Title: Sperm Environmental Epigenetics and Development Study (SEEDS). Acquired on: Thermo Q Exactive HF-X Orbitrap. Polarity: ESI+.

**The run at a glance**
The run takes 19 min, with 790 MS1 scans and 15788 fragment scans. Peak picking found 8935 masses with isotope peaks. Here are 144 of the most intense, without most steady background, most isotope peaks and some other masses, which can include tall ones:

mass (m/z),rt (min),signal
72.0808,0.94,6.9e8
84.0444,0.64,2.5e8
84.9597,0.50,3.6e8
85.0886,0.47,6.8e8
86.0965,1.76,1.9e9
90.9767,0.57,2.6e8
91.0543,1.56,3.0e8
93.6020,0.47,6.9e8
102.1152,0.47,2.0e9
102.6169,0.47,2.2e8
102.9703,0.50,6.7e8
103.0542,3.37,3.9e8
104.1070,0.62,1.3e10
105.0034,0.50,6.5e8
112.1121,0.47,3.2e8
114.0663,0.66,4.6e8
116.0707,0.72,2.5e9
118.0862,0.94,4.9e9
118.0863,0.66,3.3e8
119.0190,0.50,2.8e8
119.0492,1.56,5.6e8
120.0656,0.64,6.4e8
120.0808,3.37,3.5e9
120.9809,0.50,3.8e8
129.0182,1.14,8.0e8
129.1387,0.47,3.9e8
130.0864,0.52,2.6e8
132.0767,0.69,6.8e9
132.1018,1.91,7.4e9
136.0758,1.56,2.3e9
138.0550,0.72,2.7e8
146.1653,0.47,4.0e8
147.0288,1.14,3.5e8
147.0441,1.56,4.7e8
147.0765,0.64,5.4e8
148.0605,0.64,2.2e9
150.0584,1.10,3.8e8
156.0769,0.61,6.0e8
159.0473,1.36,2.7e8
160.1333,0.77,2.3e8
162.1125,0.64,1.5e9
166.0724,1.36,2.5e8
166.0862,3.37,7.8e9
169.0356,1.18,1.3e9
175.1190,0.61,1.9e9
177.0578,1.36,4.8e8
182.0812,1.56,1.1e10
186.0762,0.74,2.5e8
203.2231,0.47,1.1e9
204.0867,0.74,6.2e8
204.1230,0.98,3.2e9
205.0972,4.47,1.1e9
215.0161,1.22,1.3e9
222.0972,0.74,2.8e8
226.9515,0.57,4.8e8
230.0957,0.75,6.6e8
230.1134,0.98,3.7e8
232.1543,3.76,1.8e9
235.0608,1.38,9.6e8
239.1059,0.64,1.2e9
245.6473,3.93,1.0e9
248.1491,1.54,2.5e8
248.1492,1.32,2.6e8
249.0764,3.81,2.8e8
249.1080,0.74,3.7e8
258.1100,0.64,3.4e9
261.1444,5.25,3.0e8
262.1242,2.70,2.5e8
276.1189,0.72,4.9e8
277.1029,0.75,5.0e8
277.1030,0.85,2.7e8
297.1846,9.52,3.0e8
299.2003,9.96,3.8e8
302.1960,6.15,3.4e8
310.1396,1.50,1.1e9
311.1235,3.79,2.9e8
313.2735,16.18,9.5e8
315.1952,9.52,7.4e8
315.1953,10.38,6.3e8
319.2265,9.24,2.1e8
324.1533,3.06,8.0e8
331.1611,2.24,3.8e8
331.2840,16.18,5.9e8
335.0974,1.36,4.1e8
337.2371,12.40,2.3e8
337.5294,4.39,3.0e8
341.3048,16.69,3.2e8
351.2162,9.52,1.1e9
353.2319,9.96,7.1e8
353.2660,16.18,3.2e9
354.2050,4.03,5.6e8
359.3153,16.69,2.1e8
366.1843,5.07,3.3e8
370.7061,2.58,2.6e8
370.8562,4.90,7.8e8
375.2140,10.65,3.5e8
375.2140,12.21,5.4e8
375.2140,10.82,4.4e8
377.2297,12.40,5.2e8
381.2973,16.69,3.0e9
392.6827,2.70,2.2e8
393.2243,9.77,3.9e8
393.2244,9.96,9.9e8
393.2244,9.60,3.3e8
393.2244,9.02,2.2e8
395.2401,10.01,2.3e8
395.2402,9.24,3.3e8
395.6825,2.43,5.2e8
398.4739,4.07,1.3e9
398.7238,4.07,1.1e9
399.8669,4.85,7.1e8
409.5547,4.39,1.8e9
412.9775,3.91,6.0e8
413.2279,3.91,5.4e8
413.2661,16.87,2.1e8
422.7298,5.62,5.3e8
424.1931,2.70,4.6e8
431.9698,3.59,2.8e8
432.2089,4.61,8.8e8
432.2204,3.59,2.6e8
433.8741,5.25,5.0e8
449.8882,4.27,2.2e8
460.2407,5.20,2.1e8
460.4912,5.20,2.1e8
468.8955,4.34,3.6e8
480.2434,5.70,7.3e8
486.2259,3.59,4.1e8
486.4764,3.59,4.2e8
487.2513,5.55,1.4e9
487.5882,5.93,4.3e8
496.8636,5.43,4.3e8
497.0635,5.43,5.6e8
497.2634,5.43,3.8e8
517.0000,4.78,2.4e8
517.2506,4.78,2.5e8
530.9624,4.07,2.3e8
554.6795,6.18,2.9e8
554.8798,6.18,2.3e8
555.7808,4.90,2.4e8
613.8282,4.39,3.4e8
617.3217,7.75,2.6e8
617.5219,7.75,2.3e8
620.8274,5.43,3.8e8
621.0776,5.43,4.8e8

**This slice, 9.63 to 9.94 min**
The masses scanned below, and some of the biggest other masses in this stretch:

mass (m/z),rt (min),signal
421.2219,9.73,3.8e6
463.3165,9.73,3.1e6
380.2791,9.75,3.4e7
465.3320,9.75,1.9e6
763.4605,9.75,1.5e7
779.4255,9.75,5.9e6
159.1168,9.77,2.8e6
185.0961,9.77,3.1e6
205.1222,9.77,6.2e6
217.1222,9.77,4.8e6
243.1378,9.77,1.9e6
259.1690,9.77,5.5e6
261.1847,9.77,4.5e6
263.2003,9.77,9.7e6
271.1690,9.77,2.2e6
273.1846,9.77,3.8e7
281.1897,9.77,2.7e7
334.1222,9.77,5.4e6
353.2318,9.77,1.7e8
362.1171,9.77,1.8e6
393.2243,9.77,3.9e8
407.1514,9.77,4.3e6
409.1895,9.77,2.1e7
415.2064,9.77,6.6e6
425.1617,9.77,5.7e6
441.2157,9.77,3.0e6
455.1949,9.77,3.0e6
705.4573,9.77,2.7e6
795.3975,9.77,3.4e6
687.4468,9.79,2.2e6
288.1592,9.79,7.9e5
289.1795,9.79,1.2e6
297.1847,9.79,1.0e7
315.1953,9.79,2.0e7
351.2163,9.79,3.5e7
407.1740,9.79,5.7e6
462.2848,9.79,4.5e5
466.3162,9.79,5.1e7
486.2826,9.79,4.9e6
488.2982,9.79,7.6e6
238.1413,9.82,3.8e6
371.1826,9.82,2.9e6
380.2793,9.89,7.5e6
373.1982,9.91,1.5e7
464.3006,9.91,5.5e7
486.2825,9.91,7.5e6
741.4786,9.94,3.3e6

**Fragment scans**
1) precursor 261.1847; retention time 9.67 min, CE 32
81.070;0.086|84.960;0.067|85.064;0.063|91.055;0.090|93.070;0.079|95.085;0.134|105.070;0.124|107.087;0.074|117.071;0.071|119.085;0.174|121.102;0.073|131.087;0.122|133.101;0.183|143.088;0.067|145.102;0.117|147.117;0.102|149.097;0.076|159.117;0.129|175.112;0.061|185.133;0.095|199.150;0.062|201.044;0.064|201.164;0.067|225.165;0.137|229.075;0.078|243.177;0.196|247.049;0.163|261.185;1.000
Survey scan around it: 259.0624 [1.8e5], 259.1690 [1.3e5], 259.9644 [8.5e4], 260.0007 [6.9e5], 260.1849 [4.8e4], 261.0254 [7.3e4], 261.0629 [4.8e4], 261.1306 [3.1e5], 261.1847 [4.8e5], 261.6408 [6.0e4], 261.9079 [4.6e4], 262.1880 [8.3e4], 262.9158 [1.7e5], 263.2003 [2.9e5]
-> Composition C17H25O2+; not identified further. Estimated probability 0.99. The spectrum may be mixed.
Peaks:
  81.070: C6H9+ (C11H16O2 lost)
  85.064: C5H9O+ (C12H16O lost)
  91.055: C7H7+ (C10H18O2 lost)
  93.070: C7H9+ (C10H16O2 lost)
  95.085: C7H11+ (C10H14O2 lost)
  105.070: C8H9+ (C9H16O2 lost)
  107.087: C8H11+ (C9H14O2 lost)
  119.085: C9H11+ (C8H14O2 lost)
  121.102: C9H13+ (C8H12O2 lost)
  131.087: C10H11+ (C7H14O2 lost)
  133.101: C10H13+ (C7H12O2 lost)
  145.102: C11H13+ (C6H12O2 lost)
  147.117: C11H15+ (C6H10O2 lost)
  149.097: C10H13O+ (C7H12O lost)
  159.117: C12H15+ (C5H10O2 lost)
  175.112: C12H15O+ (C5H10O lost)
  185.133: C14H17+ (C3H8O2 lost)
  201.164: C15H21+ (C2H4O2 lost)
  225.165: C17H21+ (2 H2O lost)
  261.185: C17H25O2+ precursor

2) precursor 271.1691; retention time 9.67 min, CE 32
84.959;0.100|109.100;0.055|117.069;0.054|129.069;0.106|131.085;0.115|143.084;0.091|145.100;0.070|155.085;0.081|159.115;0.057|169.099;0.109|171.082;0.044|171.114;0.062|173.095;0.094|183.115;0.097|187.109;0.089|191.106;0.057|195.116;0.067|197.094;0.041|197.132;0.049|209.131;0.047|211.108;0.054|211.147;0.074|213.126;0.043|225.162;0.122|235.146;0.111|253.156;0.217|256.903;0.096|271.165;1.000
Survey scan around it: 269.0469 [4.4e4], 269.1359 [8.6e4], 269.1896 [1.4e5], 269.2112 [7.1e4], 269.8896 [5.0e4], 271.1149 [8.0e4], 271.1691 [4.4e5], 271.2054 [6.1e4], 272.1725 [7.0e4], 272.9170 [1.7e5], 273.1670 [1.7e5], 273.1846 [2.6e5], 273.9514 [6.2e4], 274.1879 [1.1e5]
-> Mass differences fit C2H4O2 to 211.147. Low-mass fragments fit 117.069 C9H9+.

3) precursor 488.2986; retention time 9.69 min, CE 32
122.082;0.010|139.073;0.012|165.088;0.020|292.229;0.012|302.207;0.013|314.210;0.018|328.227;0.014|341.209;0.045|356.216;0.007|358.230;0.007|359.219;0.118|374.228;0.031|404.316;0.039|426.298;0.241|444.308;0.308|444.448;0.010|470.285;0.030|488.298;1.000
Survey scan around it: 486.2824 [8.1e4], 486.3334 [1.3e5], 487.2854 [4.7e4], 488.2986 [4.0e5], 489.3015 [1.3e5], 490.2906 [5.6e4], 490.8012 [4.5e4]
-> Likely formula C26H43NO6 ([M+Na]+, ion C26H43NNaO6+). Estimated probability 0.86.
Peaks:
  165.088: C8H14NaO2+
  314.210: C18H29NNaO2+ (C8H14O4 lost)
  328.227: C21H30NO2+
  341.209: C20H30NaO3+ (C6H13NO3 lost)
  359.219: C20H32NaO4+ (C6H11NO2 lost)
  404.316: C25H42NO3+ (CHNaO3 lost)
  426.298: C25H41NNaO3+ (CH2O3 lost)
  444.308: C25H43NNaO4+ (CO2 lost)
  488.298: C26H43NNaO6+ precursor

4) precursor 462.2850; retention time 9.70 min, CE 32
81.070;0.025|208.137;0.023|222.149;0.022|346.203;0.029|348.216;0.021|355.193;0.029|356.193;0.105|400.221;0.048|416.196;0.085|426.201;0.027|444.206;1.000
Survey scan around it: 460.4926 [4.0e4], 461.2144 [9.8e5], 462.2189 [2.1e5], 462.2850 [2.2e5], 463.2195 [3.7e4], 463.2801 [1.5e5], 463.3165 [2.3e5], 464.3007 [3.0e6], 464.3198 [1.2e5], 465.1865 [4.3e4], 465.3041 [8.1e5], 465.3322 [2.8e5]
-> Tentative composition C26H40NO6+. A better scan would help confirm this. Much of the strong signal is not assigned to this ion.

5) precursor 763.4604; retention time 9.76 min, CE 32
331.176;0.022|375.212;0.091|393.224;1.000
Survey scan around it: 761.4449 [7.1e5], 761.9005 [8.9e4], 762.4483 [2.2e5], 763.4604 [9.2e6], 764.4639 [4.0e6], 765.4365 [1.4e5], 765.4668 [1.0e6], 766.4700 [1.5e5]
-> Composition C40H68NaO12+; not identified further. A better scan would help confirm this. Estimated probability 0.92.
Peaks:
  375.212: C29H27+
  393.224: C20H34NaO6+

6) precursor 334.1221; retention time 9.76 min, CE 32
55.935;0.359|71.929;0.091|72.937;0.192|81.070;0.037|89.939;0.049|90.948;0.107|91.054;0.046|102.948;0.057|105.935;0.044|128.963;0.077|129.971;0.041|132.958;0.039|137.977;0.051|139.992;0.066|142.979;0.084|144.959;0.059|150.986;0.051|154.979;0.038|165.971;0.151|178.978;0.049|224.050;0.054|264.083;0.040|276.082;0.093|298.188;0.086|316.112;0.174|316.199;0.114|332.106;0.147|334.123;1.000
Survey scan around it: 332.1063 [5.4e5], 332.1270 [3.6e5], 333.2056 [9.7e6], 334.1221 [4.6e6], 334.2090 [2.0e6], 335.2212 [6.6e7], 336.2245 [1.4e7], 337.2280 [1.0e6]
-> Reads as iron adduct ion (FeC17H26O3+). Estimated probability 0.89.

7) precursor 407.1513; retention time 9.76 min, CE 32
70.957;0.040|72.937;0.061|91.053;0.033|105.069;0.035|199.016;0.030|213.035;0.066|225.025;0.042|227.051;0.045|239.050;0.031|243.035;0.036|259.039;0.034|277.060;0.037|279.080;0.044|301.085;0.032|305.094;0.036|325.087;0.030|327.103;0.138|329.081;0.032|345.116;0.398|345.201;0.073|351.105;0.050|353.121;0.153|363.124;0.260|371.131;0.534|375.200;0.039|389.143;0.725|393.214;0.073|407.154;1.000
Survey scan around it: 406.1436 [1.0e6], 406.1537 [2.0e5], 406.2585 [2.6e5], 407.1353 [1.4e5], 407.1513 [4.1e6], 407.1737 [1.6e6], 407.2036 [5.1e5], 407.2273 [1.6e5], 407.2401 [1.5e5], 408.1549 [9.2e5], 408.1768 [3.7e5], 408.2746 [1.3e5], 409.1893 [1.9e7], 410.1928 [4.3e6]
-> Mass differences fit 2 H2O to 371.131, 3 H2O to 353.121. Formula candidates: C19H21F2N4O4+, score 0.42.

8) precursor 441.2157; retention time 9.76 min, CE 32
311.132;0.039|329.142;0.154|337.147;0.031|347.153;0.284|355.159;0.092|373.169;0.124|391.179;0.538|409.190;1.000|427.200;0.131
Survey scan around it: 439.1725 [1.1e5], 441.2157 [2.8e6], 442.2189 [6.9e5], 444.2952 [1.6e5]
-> Mass differences fit CH4O to 409.190. Formula candidates: C19H37O9S+, score 0.37.

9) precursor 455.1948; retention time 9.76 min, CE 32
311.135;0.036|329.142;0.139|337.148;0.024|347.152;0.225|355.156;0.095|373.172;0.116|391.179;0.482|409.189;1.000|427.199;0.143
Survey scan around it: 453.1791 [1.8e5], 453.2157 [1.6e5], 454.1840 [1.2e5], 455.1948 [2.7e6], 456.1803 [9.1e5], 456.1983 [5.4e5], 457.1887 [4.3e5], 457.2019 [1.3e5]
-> Mass differences fit CH2O2 to 409.189, CH2O2 + H2O to 391.179.

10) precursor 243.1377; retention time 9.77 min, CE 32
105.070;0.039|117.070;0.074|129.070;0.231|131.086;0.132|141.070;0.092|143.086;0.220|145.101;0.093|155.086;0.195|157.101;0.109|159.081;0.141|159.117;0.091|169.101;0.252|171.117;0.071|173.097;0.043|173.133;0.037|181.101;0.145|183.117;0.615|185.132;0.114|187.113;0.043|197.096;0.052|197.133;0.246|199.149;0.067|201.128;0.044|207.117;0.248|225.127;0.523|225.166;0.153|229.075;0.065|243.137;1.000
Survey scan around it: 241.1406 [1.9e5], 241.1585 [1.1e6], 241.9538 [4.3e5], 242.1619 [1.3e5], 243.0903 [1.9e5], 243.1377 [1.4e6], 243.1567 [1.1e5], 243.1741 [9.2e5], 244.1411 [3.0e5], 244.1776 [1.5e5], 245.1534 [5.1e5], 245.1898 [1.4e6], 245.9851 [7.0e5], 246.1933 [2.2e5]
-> Tentatively the lipid FA 16:6;O (C16H20O3, [M+H-H2O]+). Estimated probability 0.51.
Peaks:
  105.070: C8H9+ (C8H10O2 lost)
  117.070: C9H9+ (C7H10O2 lost)
  129.070: C10H9+ (C6H10O2 lost)
  131.086: C10H11+ (C6H8O2 lost)
  141.070: C11H9+ (C5H10O2 lost)
  143.086: C11H11+ (C5H8O2 lost)
  145.101: C11H13+ (C5H6O2 lost)
  155.086: C12H11+ (C4H8O2 lost)
  157.101: C12H13+ (C4H6O2 lost)
  159.081: C11H11O+ (C5H8O lost)
  159.117: C12H15+ (C4H4O2 lost)
  169.101: C13H13+ (C3H6O2 lost)
  171.117: C13H15+ (C3H4O2 lost)
  173.097: C12H13O+ (C4H6O lost)
  173.133: C13H17+ (C3H2O2 lost)
  181.101: C14H13+ (C2H6O2 lost)
  183.117: C14H15+ (C2H4O2 lost)
  185.132: C14H17+ (C2H2O2 lost)
  187.113: C13H15O+ (C3H4O lost)
  197.096: C14H13O+ (C2H6O lost)
  197.133: C15H17+ (CH2O2 lost)
  199.149: C15H19+ (CO2 lost)
  201.128: C14H17O+ (C2H2O lost)
  207.117: C16H15+ (2 H2O lost)
  225.127: C16H17O+ (H2O lost)
  243.137: C16H19O2+ precursor

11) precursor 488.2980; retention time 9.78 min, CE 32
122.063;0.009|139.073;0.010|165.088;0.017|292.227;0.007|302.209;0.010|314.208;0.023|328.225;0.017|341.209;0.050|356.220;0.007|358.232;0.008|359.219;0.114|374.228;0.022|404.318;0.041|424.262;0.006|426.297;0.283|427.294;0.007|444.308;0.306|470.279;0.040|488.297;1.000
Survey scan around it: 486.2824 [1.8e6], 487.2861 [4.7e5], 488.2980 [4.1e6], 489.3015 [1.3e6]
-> Likely formula C26H43NO6 ([M+Na]+, ion C26H43NNaO6+). Estimated probability 0.86.
Peaks:
  165.088: C8H14NaO2+
  328.225: C19H31NNaO2+ (C7H12O4 lost)
  341.209: C20H30NaO3+ (C6H13NO3 lost)
  359.219: C20H32NaO4+ (C6H11NO2 lost)
  404.318: C25H42NO3+ (CHNaO3 lost)
  426.297: C25H41NNaO3+ (CH2O3 lost)
  444.308: C25H43NNaO4+ (CO2 lost)
  488.297: C26H43NNaO6+ precursor

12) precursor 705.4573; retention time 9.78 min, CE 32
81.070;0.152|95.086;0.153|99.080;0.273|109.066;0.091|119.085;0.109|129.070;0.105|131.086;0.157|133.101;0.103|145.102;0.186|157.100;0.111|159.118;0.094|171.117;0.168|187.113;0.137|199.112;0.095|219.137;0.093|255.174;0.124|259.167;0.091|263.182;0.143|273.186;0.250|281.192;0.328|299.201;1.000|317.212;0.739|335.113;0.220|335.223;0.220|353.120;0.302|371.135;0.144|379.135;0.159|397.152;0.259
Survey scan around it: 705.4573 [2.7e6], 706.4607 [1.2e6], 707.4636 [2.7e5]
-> Tentative composition C40H65O10+. Estimated probability 0.78.
Peaks:
  81.070: C6H9+
  95.086: C7H11+
  99.080: C6H11O+
  119.085: C9H11+
  129.070: C10H9+
  131.086: C10H11+
  133.101: C10H13+
  159.118: C12H15+
  171.117: C13H15+
  199.112: C14H15O+
  219.137: C14H19O2+
  255.174: C18H23O+
  273.186: C18H25O2+
  299.201: C20H27O2+
  317.212: C20H29O3+
  335.113: C17H19O7+
  335.223: C20H31O4+
  371.135: C17H23O9+

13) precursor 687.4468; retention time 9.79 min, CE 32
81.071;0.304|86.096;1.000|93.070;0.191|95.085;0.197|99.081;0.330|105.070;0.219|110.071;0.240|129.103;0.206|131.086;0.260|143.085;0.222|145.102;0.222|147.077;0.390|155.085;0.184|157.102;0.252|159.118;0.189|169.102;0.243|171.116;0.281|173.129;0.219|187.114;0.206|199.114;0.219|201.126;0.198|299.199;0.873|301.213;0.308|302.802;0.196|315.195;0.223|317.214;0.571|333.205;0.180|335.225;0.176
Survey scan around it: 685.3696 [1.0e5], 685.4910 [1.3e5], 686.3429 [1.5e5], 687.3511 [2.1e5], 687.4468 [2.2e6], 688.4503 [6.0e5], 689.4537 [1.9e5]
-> Low-mass fragments fit 171.116 C13H15+, 155.085 C12H11+, 147.077 C5H11N2O3+, 145.102 C11H13+, 110.071 C5H8N3+, 105.070 C8H9+, 99.081 C6H11O+, 95.085 C7H11+, 93.070 C7H9+, 86.096 C5H12N+. Commonly read as 110.071 (histidine immonium), 86.096 (leucine or isoleucine immonium), though other structures fit.

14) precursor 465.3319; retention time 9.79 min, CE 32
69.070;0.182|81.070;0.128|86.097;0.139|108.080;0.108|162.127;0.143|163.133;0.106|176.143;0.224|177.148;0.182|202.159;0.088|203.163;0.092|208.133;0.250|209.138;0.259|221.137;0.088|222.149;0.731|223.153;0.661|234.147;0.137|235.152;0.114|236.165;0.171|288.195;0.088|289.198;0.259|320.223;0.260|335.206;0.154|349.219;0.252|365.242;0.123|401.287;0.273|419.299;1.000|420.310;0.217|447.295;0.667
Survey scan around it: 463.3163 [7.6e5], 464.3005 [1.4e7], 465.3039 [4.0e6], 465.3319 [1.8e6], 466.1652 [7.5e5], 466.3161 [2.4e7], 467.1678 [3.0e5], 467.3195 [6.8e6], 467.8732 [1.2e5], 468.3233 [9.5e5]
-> Low-mass fragments fit 163.133 C8H19O3+, 86.097 C5H12N+, 81.070 C6H9+, 69.070 C5H9+. The spectrum may be mixed.

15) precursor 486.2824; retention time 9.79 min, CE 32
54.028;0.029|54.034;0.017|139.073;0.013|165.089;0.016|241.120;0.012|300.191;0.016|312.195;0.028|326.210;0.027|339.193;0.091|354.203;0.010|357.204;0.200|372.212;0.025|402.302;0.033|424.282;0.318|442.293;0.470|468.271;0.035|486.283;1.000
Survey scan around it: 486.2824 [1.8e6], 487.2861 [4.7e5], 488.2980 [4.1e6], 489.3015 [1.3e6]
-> Likely formula C26H41NO6 ([M+Na]+, ion C26H41NNaO6+). Estimated probability 0.83.
Peaks:
  312.195: C20H26NO2+
  326.210: C19H29NNaO2+ (C7H12O4 lost)
  339.193: C20H28NaO3+ (C6H13NO3 lost)
  357.204: C20H30NaO4+ (C6H11NO2 lost)
  402.302: C25H40NO3+ (CHNaO3 lost)
  424.282: C25H39NNaO3+ (CH2O3 lost)
  442.293: C25H41NNaO4+ (CO2 lost)
  486.283: C26H41NNaO6+ precursor

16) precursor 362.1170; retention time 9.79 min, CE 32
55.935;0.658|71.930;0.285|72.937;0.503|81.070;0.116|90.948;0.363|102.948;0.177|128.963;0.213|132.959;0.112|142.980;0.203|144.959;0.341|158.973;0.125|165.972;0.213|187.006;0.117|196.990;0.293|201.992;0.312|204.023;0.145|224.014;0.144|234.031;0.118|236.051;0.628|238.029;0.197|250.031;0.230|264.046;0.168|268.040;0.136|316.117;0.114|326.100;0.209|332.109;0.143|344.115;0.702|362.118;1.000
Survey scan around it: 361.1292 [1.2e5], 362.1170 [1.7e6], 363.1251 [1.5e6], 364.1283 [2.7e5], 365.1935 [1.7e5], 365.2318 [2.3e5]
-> Reads as iron adduct ion (FeC18H26O4+). Estimated probability 0.87.

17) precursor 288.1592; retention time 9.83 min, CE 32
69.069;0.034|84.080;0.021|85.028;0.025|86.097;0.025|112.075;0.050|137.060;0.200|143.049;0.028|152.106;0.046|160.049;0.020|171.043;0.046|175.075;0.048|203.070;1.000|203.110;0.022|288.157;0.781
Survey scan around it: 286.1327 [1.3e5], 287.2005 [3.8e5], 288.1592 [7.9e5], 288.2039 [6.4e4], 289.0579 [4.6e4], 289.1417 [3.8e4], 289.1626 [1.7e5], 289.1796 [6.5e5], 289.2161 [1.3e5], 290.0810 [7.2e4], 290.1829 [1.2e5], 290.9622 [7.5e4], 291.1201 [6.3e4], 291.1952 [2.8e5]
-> Formula candidates: C17H22NO3+, score 0.85. The first would be C17H21NO3 as [M+H]+. Under C17H22NO3+: assigned product ions: 203.070 C12H11O3+, 175.075 C11H11O2+, 171.043 C11H7O2+, 152.106 C9H14NO+, 137.060 C8H9O2+, 112.075 C6H10NO+.

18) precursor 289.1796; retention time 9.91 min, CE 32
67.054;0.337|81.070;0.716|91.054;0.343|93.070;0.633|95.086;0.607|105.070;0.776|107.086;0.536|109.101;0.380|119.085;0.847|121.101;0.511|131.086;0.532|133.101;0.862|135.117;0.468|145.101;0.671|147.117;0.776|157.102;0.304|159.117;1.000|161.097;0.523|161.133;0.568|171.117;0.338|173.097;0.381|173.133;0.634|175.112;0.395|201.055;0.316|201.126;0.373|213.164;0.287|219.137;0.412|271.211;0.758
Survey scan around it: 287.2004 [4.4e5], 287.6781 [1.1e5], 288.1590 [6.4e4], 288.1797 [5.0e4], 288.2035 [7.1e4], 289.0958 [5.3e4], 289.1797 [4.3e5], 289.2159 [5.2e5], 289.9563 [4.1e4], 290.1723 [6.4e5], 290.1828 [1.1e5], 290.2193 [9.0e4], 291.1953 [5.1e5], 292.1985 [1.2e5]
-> Composition C18H25O3+; not identified further. A better scan would help confirm this. Estimated probability 0.97. The spectrum may be mixed.
Peaks:
  67.054: C5H7+
  81.070: C6H9+
  91.054: C7H7+ (C11H18O3 lost)
  93.070: C7H9+ (C11H16O3 lost)
  95.086: C7H11+ (C11H14O3 lost)
  105.070: C8H9+ (C10H16O3 lost)
  107.086: C8H11+ (C10H14O3 lost)
  109.101: C8H13+ (C10H12O3 lost)
  119.085: C9H11+ (C9H14O3 lost)
  121.101: C9H13+ (C9H12O3 lost)
  131.086: C10H11+ (C8H14O3 lost)
  133.101: C10H13+ (C8H12O3 lost)
  135.117: C10H15+ (C8H10O3 lost)
  145.101: C11H13+ (C7H12O3 lost)
  147.117: C11H15+ (C7H10O3 lost)
  157.102: C12H13+ (C6H12O3 lost)
  159.117: C12H15+ (C6H10O3 lost)
  161.097: C11H13O+ (C7H12O2 lost)
  161.133: C12H17+ (C6H8O3 lost)
  171.117: C13H15+ (C5H10O3 lost)
  173.097: C12H13O+ (C6H12O2 lost)
  173.133: C13H17+ (C5H8O3 lost)
  175.112: C12H15O+ (C6H10O2 lost)
  213.164: C16H21+ (C2H4O3 lost)
  219.137: C14H19O2+ (C4H6O lost)

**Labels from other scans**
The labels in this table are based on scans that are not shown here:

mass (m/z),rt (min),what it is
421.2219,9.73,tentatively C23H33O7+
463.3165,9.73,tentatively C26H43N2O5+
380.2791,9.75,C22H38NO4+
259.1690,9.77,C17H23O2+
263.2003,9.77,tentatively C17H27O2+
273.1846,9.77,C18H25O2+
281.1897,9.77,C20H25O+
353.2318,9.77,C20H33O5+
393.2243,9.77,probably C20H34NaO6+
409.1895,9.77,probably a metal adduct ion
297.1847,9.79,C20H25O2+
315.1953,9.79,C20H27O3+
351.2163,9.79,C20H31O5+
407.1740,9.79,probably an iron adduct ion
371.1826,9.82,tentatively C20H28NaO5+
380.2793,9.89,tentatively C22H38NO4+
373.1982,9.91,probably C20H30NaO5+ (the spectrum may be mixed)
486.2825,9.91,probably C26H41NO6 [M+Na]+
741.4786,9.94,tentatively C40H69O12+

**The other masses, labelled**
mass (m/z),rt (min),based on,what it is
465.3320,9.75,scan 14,not assigned
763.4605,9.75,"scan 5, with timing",probably [2M+Na]+ of the molecule that gives 393.2243 (C20H34O6)
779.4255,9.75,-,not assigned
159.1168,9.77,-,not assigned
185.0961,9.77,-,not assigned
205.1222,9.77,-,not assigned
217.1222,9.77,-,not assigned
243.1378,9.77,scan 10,"tentatively FA 16:6;O, C16H20O3 [M+H-H2O]+"
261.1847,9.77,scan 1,C17H25O2+ (the spectrum may be mixed)
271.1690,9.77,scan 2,not assigned
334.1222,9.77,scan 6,probably an iron adduct ion
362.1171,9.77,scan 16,probably an iron adduct ion
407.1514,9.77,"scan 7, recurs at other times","not assigned (perhaps background, or a peak's tail)"
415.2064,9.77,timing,probably [M+2Na-H]+ of the molecule that gives 393.2243 (C20H34O6)
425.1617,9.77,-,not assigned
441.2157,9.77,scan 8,not assigned
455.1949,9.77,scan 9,not assigned
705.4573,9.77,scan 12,tentatively C40H65O10+
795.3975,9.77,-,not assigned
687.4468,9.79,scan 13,not assigned
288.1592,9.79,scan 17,not assigned
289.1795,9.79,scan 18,probably C18H25O3+ (the spectrum may be mixed)
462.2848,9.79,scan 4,tentatively C26H40NO6+ (the spectrum may be mixed)
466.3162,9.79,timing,probably [M+H]+ of the molecule that gives 488.2982 (C26H43NO6)
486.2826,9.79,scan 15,probably C26H41NO6 [M+Na]+
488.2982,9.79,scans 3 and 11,probably C26H43NO6 [M+Na]+
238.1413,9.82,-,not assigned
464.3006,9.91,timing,probably [M+H]+ of the molecule that gives 486.2825 (C26H41NO6)

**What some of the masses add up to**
- At 9.77 min, 3 masses probably come from one molecule, C20H34O6: 393.2243 [M+Na]+, 415.2064 [M+2Na-H]+ and 763.4605 [2M+Na]+.
- At 9.79 min, 2 masses probably come from one molecule, C26H43NO6: 488.2982 [M+Na]+ and 466.3162 [M+H]+.
- At 9.91 min, 2 masses probably come from one molecule, C26H41NO6: 486.2825 [M+Na]+ and 464.3006 [M+H]+.